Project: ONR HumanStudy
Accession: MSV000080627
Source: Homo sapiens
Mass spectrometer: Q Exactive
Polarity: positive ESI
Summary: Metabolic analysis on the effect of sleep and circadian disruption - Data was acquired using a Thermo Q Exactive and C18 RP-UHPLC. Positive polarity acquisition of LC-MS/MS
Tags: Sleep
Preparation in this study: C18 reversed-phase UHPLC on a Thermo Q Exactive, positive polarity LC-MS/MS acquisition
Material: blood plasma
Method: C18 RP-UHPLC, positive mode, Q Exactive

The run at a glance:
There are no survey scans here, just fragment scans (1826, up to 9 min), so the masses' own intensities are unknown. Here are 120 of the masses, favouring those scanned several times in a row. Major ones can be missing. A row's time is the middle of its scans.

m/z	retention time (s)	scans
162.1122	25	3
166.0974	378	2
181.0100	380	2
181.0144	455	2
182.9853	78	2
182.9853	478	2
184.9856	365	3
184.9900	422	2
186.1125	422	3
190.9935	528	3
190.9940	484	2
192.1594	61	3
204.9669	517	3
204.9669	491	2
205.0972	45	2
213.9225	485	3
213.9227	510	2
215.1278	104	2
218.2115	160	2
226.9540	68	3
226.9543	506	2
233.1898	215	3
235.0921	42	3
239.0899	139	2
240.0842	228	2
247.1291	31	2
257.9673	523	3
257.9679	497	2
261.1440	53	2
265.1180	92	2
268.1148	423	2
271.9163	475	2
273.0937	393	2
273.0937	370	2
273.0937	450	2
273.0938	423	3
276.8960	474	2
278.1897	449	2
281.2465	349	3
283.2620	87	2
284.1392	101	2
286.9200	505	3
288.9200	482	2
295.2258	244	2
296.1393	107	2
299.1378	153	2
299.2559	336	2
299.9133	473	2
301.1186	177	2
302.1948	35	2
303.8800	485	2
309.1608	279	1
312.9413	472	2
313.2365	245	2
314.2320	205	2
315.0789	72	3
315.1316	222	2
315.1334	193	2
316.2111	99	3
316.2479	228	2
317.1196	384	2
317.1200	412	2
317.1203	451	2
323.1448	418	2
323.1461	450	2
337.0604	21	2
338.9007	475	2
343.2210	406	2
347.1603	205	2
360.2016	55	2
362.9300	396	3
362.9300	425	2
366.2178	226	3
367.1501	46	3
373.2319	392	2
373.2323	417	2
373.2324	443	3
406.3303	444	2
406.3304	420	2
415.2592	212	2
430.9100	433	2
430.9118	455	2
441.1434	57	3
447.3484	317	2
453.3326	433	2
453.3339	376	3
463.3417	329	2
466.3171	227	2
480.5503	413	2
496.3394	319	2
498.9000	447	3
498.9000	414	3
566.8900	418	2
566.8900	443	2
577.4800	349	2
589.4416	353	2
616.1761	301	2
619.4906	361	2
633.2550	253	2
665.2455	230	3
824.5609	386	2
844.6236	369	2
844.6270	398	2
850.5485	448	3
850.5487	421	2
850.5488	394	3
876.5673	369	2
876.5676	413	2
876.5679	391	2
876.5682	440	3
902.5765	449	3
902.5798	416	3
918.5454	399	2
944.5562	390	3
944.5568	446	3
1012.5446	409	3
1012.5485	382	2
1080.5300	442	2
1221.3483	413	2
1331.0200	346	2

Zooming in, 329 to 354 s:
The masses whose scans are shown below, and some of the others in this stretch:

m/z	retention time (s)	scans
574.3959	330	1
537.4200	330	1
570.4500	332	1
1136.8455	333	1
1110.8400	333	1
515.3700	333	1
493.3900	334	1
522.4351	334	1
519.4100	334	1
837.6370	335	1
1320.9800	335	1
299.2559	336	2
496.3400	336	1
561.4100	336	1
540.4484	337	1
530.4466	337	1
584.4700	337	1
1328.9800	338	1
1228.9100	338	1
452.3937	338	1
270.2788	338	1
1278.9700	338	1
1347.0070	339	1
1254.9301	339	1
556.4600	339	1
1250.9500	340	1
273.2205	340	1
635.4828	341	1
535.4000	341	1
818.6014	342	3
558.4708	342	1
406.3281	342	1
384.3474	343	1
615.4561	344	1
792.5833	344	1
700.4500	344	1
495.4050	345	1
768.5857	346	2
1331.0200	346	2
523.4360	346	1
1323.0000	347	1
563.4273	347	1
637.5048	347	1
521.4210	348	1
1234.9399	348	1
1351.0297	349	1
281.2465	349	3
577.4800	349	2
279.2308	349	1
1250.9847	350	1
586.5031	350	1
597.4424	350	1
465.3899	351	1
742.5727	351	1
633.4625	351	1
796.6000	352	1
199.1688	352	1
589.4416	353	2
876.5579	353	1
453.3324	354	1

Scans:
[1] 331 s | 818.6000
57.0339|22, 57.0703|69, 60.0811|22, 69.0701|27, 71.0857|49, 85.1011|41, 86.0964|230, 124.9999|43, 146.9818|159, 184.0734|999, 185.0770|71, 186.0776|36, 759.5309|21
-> C48H85NO7P+; most likely C48H84NO7P as [M+H]+. No structure assigned.
Fragment ions: 57.0703 = C4H9+ | 71.0857 = C5H11+ | 85.1011 = C6H13+ | 86.0964 = C5H12N+ | 124.9999 = C2H6O4P+ | 184.0734 = C5H15NO4P+

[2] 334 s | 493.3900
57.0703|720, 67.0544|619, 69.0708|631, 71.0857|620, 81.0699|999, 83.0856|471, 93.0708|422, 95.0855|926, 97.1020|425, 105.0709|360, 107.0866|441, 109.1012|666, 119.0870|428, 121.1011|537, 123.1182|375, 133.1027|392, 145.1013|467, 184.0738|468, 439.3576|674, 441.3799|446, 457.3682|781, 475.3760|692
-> Neutral losses: 2 H2O to 457.3682, 3 H2O to 439.3576. Small ions: 145.1013 C11H13+, 121.1011 C9H13+, 109.1012 C8H13+, 97.1020 C7H13+, 95.0855 C7H11+, 93.0708 C7H9+, 83.0856 C6H11+, 81.0699 C6H9+, 71.0857 C5H11+, 69.0708 C5H9+, 67.0544 C5H7+, 57.0703 C4H9+.

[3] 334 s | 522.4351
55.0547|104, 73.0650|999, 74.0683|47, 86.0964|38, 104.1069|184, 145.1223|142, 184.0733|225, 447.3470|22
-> Best ion formula, uncertain: C28H60NO7+. Another ion of the same compound would help confirm this.
Fragment ions: 55.0547 = C4H7+ | 73.0650 = C4H9O+ | 104.1069 = C5H14NO+ | 145.1223 = C8H17O2+

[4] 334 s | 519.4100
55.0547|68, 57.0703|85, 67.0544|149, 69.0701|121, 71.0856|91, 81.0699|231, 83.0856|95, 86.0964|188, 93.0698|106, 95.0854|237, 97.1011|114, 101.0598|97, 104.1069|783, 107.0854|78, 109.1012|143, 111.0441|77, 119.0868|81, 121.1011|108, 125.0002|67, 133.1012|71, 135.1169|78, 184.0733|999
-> Small ions: 135.1169 C10H15+, 133.1012 C10H13+, 121.1011 C9H13+, 109.1012 C8H13+, 107.0854 C8H11+, 104.1069 C5H14NO+, 97.1011 C7H13+, 95.0854 C7H11+, 93.0698 C7H9+, 86.0964 C5H12N+, 83.0856 C6H11+, 81.0699 C6H9+, 71.0856 C5H11+, 69.0701 C5H9+, 67.0544 C5H7+, 57.0703 C4H9+, 55.0547 C4H7+.

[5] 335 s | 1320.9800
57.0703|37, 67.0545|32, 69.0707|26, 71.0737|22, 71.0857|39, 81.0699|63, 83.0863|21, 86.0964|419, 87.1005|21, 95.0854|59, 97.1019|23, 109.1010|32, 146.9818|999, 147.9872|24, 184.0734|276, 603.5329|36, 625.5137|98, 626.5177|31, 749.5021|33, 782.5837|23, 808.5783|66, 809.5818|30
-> Small ions: 95.0854 C7H11+, 86.0964 C5H12N+, 81.0699 C6H9+.

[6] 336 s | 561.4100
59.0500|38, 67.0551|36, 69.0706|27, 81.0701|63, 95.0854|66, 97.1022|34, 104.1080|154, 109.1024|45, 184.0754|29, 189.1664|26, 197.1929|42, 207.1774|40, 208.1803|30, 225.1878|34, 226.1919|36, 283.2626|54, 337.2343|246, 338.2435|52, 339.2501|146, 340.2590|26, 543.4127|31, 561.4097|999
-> Best ion formula, uncertain: C32H58NaO6+. This scan alone may not settle the call.
Fragment ions: 59.0500 = C3H7O+ | 67.0551 = C5H7+ | 69.0706 = C5H9+ | 81.0701 = C6H9+ | 95.0854 = C7H11+ | 283.2626 = C18H35O2+ | 337.2343 = C18H34NaO4+ | 339.2501 = C18H36NaO4+ | 561.4097 = C32H58NaO6+ precursor

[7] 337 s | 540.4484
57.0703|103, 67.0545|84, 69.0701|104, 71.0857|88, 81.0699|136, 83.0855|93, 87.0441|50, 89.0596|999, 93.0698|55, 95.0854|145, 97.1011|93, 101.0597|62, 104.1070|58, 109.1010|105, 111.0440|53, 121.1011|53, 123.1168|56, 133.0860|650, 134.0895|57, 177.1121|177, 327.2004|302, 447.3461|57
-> Best ion formula, uncertain: C28H62NO8+.
Fragment ions: 57.0703 = C4H9+ | 67.0545 = C5H7+ | 69.0701 = C5H9+ | 71.0857 = C5H11+ | 81.0699 = C6H9+ | 83.0855 = C6H11+ | 87.0441 = C4H7O2+ | 93.0698 = C7H9+ | 95.0854 = C7H11+ | 97.1011 = C7H13+ | 101.0597 = C5H9O2+ | 109.1010 = C8H13+ | 111.0440 = C6H7O2+ | 121.1011 = C9H13+ | 123.1168 = C9H15+ | 327.2004 = C14H31O8+
Ranked candidates for C28H58O8 [M+NH4]+: 44% CCCCCCCCCCCCCCOCCOCCOCCOCCOCCOCCOCCO | 56% not listed

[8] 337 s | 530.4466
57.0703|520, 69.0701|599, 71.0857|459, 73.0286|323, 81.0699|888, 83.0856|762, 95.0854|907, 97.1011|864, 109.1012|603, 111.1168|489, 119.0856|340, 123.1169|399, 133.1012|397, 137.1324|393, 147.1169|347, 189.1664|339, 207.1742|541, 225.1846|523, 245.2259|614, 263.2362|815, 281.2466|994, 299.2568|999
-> Small ions: 147.1169 C11H15+, 137.1324 C10H17+, 133.1012 C10H13+, 123.1169 C9H15+, 119.0856 C9H11+, 111.1168 C8H15+, 109.1012 C8H13+, 97.1011 C7H13+, 95.0854 C7H11+, 83.0856 C6H11+, 81.0699 C6H9+, 73.0286 C3H5O2+, 71.0857 C5H11+, 69.0701 C5H9+, 57.0703 C4H9+.

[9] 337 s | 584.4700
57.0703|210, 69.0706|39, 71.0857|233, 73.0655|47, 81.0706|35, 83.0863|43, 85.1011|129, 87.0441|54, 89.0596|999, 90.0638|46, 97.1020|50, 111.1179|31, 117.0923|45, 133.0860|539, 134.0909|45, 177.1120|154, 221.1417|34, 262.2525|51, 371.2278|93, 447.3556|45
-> [M+NH4]+ of C30H62O9; a weak lead is CCCCCCCCCCCCCCOCCOCCOCCOCCOCCOCCOCCOCCO or something close to it. Likely class: Organooxygen compounds.
Fragment ions: 57.0703 = C4H9+ | 71.0857 = C5H11+ | 73.0655 = C4H9O+ | 83.0863 = C6H11+ | 85.1011 = C6H13+ | 87.0441 = C4H7O2+ | 89.0596 = C4H9O2+ | 97.1020 = C7H13+ | 133.0860 = C6H13O3+ | 177.1120 = C8H17O4+ | 262.2525 = C18H32N+ | 371.2278 = C16H35O9+

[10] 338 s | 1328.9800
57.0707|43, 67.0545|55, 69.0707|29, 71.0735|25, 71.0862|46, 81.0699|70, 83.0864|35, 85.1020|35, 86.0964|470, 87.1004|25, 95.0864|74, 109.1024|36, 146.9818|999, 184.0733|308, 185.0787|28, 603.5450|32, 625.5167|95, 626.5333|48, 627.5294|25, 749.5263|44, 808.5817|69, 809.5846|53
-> Small ions: 95.0864 C7H11+, 86.0964 C5H12N+, 81.0699 C6H9+, 67.0545 C5H7+.

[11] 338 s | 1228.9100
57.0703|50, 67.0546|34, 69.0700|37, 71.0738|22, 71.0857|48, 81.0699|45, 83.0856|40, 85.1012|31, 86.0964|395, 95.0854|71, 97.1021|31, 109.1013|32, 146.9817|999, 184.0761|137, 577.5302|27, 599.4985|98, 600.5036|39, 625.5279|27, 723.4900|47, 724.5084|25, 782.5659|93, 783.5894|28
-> Small ions: 95.0854 C7H11+, 86.0964 C5H12N+.

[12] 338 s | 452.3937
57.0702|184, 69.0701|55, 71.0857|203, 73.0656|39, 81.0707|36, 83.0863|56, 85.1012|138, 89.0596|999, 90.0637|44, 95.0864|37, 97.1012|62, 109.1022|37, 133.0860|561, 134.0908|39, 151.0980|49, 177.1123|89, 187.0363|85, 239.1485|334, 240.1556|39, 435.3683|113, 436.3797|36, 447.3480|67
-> [M+NH4]+ of C24H50O6; a weak lead is CCCCCCCCCCCCCCOCCOCCOCCOCCOCCO or something close to it.
Fragment ions: 57.0702 = C4H9+ | 69.0701 = C5H9+ | 71.0857 = C5H11+ | 83.0863 = C6H11+ | 85.1012 = C6H13+ | 97.1012 = C7H13+ | 239.1485 = C10H23O6+ | 435.3683 = C24H51O6+ (loss of NH3)

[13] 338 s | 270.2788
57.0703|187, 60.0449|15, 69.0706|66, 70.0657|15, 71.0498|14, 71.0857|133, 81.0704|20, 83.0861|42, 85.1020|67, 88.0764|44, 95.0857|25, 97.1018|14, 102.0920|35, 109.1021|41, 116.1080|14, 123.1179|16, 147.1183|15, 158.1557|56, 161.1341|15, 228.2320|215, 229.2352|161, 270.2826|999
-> Neutral losses: C3H6 to 228.2320. Small ions: 102.0920 C5H12NO+, 97.1018 C7H13+, 88.0764 C4H10NO+, 85.1020 C6H13+, 83.0861 C6H11+, 71.0857 C5H11+, 71.0498 C4H7O+, 70.0657 C4H8N+, 69.0706 C5H9+, 60.0449 C2H6NO+, 57.0703 C4H9+.

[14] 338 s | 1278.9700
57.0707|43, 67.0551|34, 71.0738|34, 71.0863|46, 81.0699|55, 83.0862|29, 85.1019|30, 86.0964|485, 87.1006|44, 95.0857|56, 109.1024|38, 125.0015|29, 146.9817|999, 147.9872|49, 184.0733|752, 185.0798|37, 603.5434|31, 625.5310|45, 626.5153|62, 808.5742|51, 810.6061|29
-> Small ions: 95.0857 C7H11+, 86.0964 C5H12N+, 81.0699 C6H9+.

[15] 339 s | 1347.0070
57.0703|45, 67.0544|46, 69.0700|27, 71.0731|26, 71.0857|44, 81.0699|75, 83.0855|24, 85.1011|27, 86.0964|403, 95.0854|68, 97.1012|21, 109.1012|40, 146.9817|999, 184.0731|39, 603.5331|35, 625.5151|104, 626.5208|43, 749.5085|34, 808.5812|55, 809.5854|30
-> Small ions: 95.0854 C7H11+, 86.0964 C5H12N+, 81.0699 C6H9+.

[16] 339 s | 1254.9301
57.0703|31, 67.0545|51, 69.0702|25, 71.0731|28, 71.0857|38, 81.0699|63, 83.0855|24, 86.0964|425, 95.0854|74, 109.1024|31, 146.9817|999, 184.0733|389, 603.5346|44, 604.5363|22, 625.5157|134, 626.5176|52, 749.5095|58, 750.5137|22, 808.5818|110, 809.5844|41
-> Small ions: 95.0854 C7H11+, 86.0964 C5H12N+, 81.0699 C6H9+, 67.0545 C5H7+.

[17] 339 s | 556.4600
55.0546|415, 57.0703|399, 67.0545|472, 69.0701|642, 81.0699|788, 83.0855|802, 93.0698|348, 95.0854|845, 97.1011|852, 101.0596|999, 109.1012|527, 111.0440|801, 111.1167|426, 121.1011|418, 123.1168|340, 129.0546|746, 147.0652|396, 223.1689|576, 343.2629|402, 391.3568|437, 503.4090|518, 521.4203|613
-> C32H62NO6+; most likely C32H58O6 as [M+NH4]+. No structure assigned.
Fragment ions: 55.0546 = C4H7+ | 57.0703 = C4H9+ | 67.0545 = C5H7+ | 69.0701 = C5H9+ | 81.0699 = C6H9+ | 83.0855 = C6H11+ | 93.0698 = C7H9+ | 95.0854 = C7H11+ | 97.1011 = C7H13+ | 101.0596 = C5H9O2+ | 109.1012 = C8H13+ | 111.0440 = C6H7O2+ | 111.1167 = C8H15+ | 121.1011 = C9H13+ | 123.1168 = C9H15+ | 129.0546 = C6H9O3+ | 147.0652 = C6H11O4+ | 223.1689 = C14H23O2+ | 391.3568 = C26H47O2+ | 503.4090 = C32H55O4+ (loss of 2 H2O + NH3) | 521.4203 = C32H57O5+ (loss of H2O + NH3)

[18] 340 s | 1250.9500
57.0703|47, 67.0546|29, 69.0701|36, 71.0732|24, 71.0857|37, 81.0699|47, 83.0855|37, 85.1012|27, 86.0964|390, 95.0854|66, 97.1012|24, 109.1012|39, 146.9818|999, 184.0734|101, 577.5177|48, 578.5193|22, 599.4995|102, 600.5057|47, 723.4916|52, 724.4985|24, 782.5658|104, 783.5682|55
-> Small ions: 95.0854 C7H11+, 86.0964 C5H12N+.

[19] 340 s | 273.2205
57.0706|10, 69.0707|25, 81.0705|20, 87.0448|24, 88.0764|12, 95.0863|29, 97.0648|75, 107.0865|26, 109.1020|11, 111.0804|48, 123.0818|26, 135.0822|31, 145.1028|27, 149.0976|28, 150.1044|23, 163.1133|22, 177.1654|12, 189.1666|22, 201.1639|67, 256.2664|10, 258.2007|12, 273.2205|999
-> Best ion formula, uncertain: C19H29O+. This scan alone may not settle the call.
Fragment ions: 57.0706 = C4H9+ | 69.0707 = C5H9+ | 81.0705 = C6H9+ | 95.0863 = C7H11+ | 97.0648 = C6H9O+ | 109.1020 = C8H13+ | 111.0804 = C7H11O+ | 150.1044 = C10H14O+• | 201.1639 = C15H21+ (loss of C4H8O) | 273.2205 = C19H29O+ precursor

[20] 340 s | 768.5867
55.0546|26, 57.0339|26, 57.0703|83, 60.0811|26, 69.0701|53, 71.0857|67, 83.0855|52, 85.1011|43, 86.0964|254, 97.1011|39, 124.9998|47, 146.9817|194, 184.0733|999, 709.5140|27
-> Best ion formula, uncertain: C44H83NO7P+.
Fragment ions: 57.0703 = C4H9+ | 69.0701 = C5H9+ | 71.0857 = C5H11+ | 83.0855 = C6H11+ | 85.1011 = C6H13+ | 86.0964 = C5H12N+ | 124.9998 = C2H6O4P+ | 184.0733 = C5H15NO4P+

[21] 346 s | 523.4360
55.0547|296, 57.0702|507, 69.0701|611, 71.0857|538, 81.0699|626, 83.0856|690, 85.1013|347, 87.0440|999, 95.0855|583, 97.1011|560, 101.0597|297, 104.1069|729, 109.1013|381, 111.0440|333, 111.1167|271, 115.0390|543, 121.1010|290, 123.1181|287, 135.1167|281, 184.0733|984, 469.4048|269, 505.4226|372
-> Neutral losses: 3 H2O to 469.4048. Small ions: 135.1167 C10H15+, 121.1010 C9H13+, 115.0390 C5H7O3+, 111.1167 C8H15+, 109.1013 C8H13+, 104.1069 C5H14NO+, 97.1011 C7H13+, 95.0855 C7H11+, 87.0440 C4H7O2+, 85.1013 C6H13+, 83.0856 C6H11+, 81.0699 C6H9+, 71.0857 C5H11+, 69.0701 C5H9+, 57.0702 C4H9+, 55.0547 C4H7+.

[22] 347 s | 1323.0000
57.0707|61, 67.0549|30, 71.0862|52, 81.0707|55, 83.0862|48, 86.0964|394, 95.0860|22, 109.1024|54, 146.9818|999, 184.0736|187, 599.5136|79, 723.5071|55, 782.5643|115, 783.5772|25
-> Small ions: 86.0964 C5H12N+, 81.0707 C6H9+, 71.0862 C5H11+, 57.0707 C4H9+.

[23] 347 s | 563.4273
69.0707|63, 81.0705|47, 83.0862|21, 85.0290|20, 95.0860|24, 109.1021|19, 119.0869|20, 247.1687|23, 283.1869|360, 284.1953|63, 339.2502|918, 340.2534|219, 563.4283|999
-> Best ion formula, uncertain: C32H60NaO6+.
Fragment ions: 69.0707 = C5H9+ | 81.0705 = C6H9+ | 283.1869 = C14H28NaO4+ | 339.2502 = C18H36NaO4+ | 563.4283 = C32H60NaO6+ precursor

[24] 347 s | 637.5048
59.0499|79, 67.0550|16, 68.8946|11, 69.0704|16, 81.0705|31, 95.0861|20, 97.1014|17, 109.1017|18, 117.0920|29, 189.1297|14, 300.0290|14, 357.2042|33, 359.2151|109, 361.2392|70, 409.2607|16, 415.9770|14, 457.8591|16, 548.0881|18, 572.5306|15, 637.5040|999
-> Small ions: 117.0920 C6H13O2+, 109.1017 C8H13+, 97.1014 C7H13+, 95.0861 C7H11+, 81.0705 C6H9+, 69.0704 C5H9+, 67.0550 C5H7+, 59.0499 C3H7O+.

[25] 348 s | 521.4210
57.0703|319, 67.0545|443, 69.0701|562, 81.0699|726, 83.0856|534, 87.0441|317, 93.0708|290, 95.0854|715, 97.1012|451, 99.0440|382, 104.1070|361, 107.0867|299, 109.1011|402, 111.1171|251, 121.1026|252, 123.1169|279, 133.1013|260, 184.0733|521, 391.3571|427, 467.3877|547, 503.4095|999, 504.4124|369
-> Neutral losses: H2O to 503.4095, 3 H2O to 467.3877. Small ions: 133.1013 C10H13+, 123.1169 C9H15+, 111.1171 C8H15+, 109.1011 C8H13+, 104.1070 C5H14NO+, 97.1012 C7H13+, 95.0854 C7H11+, 93.0708 C7H9+, 87.0441 C4H7O2+, 83.0856 C6H11+, 81.0699 C6H9+, 69.0701 C5H9+, 67.0545 C5H7+, 57.0703 C4H9+.

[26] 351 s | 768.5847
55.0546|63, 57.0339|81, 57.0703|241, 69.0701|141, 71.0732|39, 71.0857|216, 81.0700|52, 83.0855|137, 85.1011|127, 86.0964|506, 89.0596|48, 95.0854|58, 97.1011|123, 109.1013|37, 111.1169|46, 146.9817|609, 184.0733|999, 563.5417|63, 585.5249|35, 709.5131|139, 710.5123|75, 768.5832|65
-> Best ion formula, uncertain: C42H84NNaO7P+.
Fragment ions: 55.0546 = C4H7+ | 57.0339 = C3H5O+ | 57.0703 = C4H9+ | 69.0701 = C5H9+ | 71.0857 = C5H11+ | 81.0700 = C6H9+ | 83.0855 = C6H11+ | 85.1011 = C6H13+ | 86.0964 = C5H12N+ | 95.0854 = C7H11+ | 97.1011 = C7H13+ | 111.1169 = C8H15+ | 146.9817 = C2H5NaO4P+ | 563.5417 = C37H71O3+ | 709.5131 = C39H75NaO7P+ (loss of C3H9N) | 710.5123 = C38H74NNaO7P+ (loss of C4H10) | 768.5832 = C42H84NNaO7P+ precursor

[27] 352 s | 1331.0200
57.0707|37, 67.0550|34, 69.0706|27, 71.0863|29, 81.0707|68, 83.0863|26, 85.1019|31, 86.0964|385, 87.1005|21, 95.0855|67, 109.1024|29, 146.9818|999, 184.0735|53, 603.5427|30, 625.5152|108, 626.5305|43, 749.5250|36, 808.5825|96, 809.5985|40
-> Small ions: 95.0855 C7H11+, 86.0964 C5H12N+, 81.0707 C6H9+.

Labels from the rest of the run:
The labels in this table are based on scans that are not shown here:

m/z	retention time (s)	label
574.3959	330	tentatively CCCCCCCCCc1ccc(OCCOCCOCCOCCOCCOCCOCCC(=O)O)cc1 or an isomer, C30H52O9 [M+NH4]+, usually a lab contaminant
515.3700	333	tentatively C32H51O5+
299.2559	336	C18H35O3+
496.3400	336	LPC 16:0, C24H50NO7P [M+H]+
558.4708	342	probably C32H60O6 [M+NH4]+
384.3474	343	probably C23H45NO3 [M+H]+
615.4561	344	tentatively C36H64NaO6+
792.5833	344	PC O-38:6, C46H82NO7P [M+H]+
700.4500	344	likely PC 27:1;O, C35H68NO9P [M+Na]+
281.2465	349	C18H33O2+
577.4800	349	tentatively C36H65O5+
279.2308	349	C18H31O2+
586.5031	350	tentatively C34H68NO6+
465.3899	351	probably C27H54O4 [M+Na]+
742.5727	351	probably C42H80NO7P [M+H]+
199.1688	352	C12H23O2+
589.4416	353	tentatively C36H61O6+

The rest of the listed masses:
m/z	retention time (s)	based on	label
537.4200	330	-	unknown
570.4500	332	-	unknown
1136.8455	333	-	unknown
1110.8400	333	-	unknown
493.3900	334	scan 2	unknown
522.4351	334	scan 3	tentatively C28H60NO7+
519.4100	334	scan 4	unknown
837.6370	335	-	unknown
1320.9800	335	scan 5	unknown
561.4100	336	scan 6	tentatively C32H58NaO6+
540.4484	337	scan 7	tentatively C28H62NO8+
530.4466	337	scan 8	unknown
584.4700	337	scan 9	tentatively CCCCCCCCCCCCCCOCCOCCOCCOCCOCCOCCOCCOCCO or an isomer, C30H62O9 [M+NH4]+, usually a lab contaminant
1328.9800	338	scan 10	unknown
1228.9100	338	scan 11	unknown
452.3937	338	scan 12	tentatively CCCCCCCCCCCCCCOCCOCCOCCOCCOCCO or an isomer, C24H50O6 [M+NH4]+, usually a lab contaminant
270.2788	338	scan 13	unknown
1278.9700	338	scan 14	unknown
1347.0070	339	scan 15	unknown
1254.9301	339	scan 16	unknown
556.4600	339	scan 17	probably C32H58O6 [M+NH4]+
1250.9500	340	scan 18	unknown
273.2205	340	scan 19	tentatively C19H29O+
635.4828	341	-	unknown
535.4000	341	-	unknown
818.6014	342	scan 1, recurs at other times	probably C48H84NO7P [M+H]+ (perhaps background, or a peak's tail)
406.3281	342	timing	probably [M+Na]+ of the molecule that gives 384.3474 (C23H45NO3)
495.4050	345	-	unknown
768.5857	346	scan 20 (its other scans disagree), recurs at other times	tentatively C44H83NO7P+ (perhaps background, or a peak's tail)
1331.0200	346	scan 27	unknown
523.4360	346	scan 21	unknown
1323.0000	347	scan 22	unknown
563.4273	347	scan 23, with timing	probably [M+Na]+ of the molecule that gives 558.4708 (C32H60O6)
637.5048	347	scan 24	unknown
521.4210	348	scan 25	unknown
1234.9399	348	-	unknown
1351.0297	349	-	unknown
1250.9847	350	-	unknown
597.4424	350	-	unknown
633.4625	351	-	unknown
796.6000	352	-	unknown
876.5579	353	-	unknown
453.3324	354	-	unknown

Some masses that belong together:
- At 342 s, 2 masses probably come from one molecule, C32H60O6: 558.4708 [M+NH4]+ and 563.4273 [M+Na]+.
- At 343 s, 2 masses probably come from one molecule, C23H45NO3: 384.3474 [M+H]+ and 406.3281 [M+Na]+.